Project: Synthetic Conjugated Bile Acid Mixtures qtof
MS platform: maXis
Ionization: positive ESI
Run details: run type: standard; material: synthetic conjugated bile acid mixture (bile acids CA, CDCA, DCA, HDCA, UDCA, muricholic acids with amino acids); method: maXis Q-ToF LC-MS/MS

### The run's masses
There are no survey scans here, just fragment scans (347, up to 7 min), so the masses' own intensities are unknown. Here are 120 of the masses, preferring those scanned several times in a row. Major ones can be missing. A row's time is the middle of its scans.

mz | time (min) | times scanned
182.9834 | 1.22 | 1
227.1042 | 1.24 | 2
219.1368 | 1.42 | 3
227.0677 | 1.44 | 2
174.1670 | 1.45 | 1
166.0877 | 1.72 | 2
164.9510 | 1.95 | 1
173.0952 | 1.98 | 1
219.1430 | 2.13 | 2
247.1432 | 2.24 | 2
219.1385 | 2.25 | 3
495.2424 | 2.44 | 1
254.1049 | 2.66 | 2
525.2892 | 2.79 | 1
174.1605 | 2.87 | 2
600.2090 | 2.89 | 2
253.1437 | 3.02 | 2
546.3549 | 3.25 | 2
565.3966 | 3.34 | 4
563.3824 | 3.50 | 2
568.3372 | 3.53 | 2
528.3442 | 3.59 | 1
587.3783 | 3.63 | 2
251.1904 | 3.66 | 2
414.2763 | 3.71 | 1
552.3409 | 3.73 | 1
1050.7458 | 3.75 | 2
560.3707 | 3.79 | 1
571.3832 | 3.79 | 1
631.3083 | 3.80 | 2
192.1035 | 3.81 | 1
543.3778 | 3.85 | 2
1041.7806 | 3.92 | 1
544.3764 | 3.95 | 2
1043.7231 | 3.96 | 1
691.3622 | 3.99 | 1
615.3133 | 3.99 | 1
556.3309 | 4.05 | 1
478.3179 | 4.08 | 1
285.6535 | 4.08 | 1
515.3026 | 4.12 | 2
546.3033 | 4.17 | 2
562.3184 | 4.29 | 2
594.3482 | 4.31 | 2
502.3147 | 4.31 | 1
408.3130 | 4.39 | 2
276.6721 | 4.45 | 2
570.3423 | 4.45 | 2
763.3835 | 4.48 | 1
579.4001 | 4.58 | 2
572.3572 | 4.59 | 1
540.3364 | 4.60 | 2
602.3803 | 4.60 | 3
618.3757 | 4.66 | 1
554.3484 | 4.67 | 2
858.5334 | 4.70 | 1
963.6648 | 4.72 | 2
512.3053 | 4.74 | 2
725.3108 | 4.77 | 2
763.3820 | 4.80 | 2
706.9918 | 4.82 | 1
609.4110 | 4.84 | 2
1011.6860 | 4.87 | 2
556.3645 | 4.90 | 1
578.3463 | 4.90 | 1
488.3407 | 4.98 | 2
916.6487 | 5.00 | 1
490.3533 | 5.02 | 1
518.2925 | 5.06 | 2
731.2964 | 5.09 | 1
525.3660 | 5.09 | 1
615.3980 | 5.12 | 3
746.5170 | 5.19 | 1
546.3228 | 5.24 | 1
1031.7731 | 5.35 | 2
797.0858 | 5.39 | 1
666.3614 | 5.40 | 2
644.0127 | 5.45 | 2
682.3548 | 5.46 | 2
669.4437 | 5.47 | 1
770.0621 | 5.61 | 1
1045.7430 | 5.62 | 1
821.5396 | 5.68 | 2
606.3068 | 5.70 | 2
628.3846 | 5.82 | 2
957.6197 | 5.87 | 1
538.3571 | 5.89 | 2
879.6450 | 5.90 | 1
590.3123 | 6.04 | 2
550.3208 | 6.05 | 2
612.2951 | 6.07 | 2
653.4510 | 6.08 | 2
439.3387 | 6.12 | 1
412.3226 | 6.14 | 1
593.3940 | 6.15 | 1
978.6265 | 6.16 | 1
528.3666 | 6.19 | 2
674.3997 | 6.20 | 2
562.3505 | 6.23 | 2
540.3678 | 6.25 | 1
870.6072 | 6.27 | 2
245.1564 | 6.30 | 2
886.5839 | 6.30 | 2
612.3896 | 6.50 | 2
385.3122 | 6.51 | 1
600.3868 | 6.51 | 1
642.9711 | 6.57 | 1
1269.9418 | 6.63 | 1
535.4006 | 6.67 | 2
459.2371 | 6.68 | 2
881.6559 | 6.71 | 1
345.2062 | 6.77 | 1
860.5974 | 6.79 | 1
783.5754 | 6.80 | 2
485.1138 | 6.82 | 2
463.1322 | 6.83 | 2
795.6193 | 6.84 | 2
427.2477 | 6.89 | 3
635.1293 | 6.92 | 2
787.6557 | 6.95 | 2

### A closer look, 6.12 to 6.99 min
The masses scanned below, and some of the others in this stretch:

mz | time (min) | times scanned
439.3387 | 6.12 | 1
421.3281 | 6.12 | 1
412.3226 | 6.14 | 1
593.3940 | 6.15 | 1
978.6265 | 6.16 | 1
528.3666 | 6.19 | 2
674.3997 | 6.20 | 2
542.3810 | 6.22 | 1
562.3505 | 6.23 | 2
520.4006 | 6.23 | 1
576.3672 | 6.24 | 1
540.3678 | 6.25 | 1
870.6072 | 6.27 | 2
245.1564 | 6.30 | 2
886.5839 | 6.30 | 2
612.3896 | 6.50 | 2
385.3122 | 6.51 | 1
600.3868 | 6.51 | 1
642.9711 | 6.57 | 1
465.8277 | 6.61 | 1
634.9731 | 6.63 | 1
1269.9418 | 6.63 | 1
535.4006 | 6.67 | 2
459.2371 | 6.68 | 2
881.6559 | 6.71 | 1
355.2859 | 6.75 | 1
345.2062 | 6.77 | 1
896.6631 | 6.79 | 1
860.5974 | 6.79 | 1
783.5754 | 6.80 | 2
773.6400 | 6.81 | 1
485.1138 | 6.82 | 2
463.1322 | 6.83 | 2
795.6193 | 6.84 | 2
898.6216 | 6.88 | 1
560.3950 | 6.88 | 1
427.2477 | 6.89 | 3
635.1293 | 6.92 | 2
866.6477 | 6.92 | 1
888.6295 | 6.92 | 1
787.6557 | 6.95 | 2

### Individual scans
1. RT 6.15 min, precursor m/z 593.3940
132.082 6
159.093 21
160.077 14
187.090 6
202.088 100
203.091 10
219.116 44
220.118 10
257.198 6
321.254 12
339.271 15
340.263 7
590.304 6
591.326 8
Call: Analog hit: Trp-HDCA | CC(CCC(=O)NC(Cc1c[nH]c2ccccc12)C(=O)O)C1CCC2C3CC(O)C4CC(O)CCC4(C)C3CCC12C | [M+H]+ | delta +14.0157 | +CH2. That gives C36H52N2O5 ([M+H]+). The formula is firmer than the structure.
Annotated peaks:
  202.088: C12H12NO2+
  160.077: C10H10NO+
  159.093: C10H11N2+
  132.082: C9H10N+

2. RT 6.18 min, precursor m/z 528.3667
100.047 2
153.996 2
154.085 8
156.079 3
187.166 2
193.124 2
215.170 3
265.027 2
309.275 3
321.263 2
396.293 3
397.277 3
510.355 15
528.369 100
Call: [M+Na]+ of C30H51NO5; a weak lead is Leucine conjugated chenodeoxycholic acid, CC(C)CC(NC(=O)CCC(C)C1CCC2C3C(O)CC4CC(O)CCC4(C)C3CCC12C)C(=O)O or something close to it. Class: Steroids and steroid derivatives.
Annotated peaks:
  528.369: C30H51NNaO5+ (precursor)
  510.355: C30H49NNaO4+ (loss of H2O)
  396.293: C24H39NNaO2+ (loss of C6H12O3)
  321.263: C17H37O5+
  309.275: C18H38NaO2+
  193.124: C12H17O2+
  156.079: C9H11NNa+
  154.085: C6H13NNaO2+

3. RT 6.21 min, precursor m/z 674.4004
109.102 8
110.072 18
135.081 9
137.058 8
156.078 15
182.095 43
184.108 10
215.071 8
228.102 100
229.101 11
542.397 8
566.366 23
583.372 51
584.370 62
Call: No formula scored well. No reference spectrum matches.

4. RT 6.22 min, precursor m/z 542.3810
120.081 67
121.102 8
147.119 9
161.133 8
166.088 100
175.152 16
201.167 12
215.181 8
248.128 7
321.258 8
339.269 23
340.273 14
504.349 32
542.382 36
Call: Ion formula C31H53NNaO5+; adduct and structure open. This ion alone may not settle the call.
Annotated peaks:
  542.382: C31H53NNaO5+ (precursor)
  215.181: C16H23+
  166.088: C9H12NO2+
  161.133: C12H17+
  147.119: C11H15+
  121.102: C9H13+
  120.081: C8H10N+

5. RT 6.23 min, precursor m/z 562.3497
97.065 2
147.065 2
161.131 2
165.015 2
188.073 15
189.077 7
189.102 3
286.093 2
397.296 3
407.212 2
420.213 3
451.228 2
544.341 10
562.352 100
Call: Best ion formula, uncertain: C33H49NNaO5+. This scan alone may not settle the call.
Annotated peaks:
  562.352: C33H49NNaO5+ (precursor)
  544.341: C33H47NNaO4+ (loss of H2O)
  188.073: C11H10NO2+
  147.065: C6H11O4+
  97.065: C6H9O+

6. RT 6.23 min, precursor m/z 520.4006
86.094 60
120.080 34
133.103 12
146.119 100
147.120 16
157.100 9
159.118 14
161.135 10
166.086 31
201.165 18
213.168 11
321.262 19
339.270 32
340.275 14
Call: Ion formula C31H54NO5+; adduct and structure open. Class: Steroids and steroid derivatives.
Annotated peaks:
  201.165: C15H21+
  161.135: C12H17+
  159.118: C12H15+
  146.119: C7H16NO2+
  133.103: C10H13+
  120.080: C8H10N+
Ranked candidates for C31H53NO5 [M+H]+:
  16% COC(=O)CCCCCNC(=O)CCC(C)C1CCC2C3C(O)CC4CC(O)CCC4(C)C3CCC12C
  14% COC(=O)C(CC(C)C)NC(=O)CCC(C)C1CCC2C3C(O)CC4CC(O)CCC4(C)C3CCC12C
  4% CCC(C)C(CC(=O)O)NC(=O)CCC(C)C1CCC2C3C(O)CC4CC(O)CCC4(C)C3CCC12C
  66% other

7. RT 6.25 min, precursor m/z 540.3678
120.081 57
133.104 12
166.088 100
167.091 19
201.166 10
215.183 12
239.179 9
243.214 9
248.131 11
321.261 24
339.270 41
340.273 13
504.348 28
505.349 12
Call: Phe-DCA, CC(CCC(=O)NC(Cc1ccccc1)C(=O)O)C1CCC2C3CCC4CC(O)CCC4(C)C3CC(O)C12C or a close isomer (C33H49NO5, [M+H]+).
Annotated peaks:
  504.348: C33H46NO3+ (loss of 2 H2O)
  321.261: C24H33+
  248.131: C14H18NO3+
  243.214: C18H27+
  239.179: C18H23+
  201.166: C15H21+
  166.088: C9H12NO2+
  120.081: C8H10N+
Ranked candidates for C33H49NO5 [M+H]+:
  49% Phe-DCA, CC(CCC(=O)NC(Cc1ccccc1)C(=O)O)C1CCC2C3CCC4CC(O)CCC4(C)C3CC(O)C12C
  4% Phenylalanine conjugated chenodeoxycholic acid, CC(CCC(=O)NC(Cc1ccccc1)C(=O)O)C1CCC2C3C(O)CC4CC(O)CCC4(C)C3CCC12C
  47% other

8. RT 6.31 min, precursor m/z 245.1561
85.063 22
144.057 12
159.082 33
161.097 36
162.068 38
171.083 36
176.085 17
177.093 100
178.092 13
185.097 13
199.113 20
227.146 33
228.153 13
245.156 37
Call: Losses from the precursor: H2O to 227.146, C5H8 to 177.093. Formula candidates: C16H21O2+, score 0.74. If C16H21O2+: assigned product ions: 227.146 C16H19O+, 199.113 C14H15O+, 185.097 C13H13O+, 177.093 C11H13O2+, 171.083 C12H11O+, 161.097 C11H13O+, 159.082 C11H11O+. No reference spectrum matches.

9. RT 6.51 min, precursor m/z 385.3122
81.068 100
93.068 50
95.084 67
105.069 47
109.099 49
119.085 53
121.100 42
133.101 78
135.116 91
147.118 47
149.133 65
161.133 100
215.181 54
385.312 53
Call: Small ions: 147.118 C11H15+. No formula scored well. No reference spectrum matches.

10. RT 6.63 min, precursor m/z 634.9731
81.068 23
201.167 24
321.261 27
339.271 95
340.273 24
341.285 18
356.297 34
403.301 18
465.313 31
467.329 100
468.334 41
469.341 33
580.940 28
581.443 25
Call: Losses from the precursor: 3 H2O to 580.940. No formula scored well. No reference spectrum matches.

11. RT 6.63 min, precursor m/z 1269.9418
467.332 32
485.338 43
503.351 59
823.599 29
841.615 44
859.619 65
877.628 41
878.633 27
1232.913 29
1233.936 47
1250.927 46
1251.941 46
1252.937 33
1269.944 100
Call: Losses from the precursor: H2O to 1251.941. No formula scored well. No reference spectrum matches.

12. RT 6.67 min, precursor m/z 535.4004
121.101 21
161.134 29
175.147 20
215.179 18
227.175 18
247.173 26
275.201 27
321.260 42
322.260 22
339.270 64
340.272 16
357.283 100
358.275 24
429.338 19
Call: Small ions: 161.134 C12H17+. No formula scored well. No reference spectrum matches.

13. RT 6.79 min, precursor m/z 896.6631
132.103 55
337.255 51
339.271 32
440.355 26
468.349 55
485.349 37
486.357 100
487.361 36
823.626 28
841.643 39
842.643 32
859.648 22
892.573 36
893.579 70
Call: Best ion formula, uncertain: C54H90NO9+.
Annotated peaks:
  468.349: C30H46NO3+
  440.355: C29H46NO2+
  337.255: C24H33O+
  132.103: C6H14NO2+
Ranked candidates for C54H89NO9 [M+H]+:
  15% lysinochenodeoxcholic acid dimer, CC(CCC(=O)NCCCCC(OC(=O)CCC(C)C1CCC2C3C(O)CC4CC(O)CCC4(C)C3CCC12C)C(=O)O)C1CCC2C3C(O)CC4CC(O)CCC4(C)C3CCC12C
  4% lysinodeoxycholic acid dimer, CC(CCC(=O)NCCCCC(OC(=O)CCC(C)C1CCC2C3CCC4CC(O)CCC4(C)C3CC(O)C12C)C(=O)O)C1CCC2C3CCC4CC(O)CCC4(C)C3CC(O)C12C
  81% other

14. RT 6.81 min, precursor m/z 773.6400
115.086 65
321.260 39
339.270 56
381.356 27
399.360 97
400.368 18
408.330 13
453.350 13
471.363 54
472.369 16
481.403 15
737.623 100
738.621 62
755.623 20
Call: Losses from the precursor: 2 H2O to 737.623. Small ions: 115.086 C5H11N2O+. No formula scored well. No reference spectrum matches.

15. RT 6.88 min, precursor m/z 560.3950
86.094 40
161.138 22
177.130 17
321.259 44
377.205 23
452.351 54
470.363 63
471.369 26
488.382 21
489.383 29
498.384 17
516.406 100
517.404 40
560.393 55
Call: Losses from the precursor: CO2 to 516.406. No formula scored well. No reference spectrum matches.

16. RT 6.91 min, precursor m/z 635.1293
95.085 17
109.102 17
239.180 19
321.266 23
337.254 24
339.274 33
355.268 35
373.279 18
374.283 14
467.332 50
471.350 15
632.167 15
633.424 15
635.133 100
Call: No formula scored well. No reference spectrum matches.

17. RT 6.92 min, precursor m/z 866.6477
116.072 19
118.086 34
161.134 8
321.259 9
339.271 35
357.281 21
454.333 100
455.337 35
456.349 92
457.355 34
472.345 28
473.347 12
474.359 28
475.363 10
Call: Small ions: 161.134 C12H17+, 118.086 C5H12NO2+, 116.072 C5H10NO2+. No formula scored well. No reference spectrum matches.

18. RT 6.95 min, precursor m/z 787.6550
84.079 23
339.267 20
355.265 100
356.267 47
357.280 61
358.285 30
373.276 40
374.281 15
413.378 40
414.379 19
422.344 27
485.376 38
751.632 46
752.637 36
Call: No formula scored well. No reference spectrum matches.

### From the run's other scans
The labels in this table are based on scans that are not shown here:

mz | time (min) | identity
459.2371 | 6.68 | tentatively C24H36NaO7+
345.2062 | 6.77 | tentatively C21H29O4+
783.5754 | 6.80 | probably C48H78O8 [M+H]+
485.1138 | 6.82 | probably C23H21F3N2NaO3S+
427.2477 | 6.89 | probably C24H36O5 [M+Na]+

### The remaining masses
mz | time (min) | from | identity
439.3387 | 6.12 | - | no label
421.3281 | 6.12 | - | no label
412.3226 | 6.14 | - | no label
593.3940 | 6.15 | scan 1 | probably C36H52N2O5 [M+H]+
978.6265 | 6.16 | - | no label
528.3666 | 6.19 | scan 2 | tentatively Leucine conjugated chenodeoxycholic acid or an isomer, C30H51NO5 [M+Na]+
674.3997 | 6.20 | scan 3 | no label
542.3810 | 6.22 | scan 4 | probably C31H53NNaO5+
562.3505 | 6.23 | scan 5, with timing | probably [M+Na]+ of the molecule that gives 540.3678 (Phe-DCA or an isomer)
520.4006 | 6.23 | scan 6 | C31H54NO5+
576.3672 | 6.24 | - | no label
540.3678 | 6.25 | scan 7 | Phe-DCA or an isomer, C33H49NO5 [M+H]+
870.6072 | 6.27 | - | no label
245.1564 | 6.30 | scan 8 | no label
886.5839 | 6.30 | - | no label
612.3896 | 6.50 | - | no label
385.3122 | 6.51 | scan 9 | no label
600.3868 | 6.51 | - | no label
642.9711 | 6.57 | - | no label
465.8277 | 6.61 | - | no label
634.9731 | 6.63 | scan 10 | no label
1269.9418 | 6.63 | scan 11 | no label
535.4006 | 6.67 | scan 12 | no label
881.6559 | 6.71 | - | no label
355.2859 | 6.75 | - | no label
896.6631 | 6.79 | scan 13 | tentatively C54H90NO9+
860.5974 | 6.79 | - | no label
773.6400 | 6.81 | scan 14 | no label
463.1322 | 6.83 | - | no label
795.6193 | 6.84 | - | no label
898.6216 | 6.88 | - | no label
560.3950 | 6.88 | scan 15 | no label
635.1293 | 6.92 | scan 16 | no label
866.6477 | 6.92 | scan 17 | no label
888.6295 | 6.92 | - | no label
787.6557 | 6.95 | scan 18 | no label

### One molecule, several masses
- At 6.25 min, 2 masses probably come from one molecule, Phe-DCA or an isomer (C33H49NO5): 540.3678 [M+H]+ and 562.3505 [M+Na]+.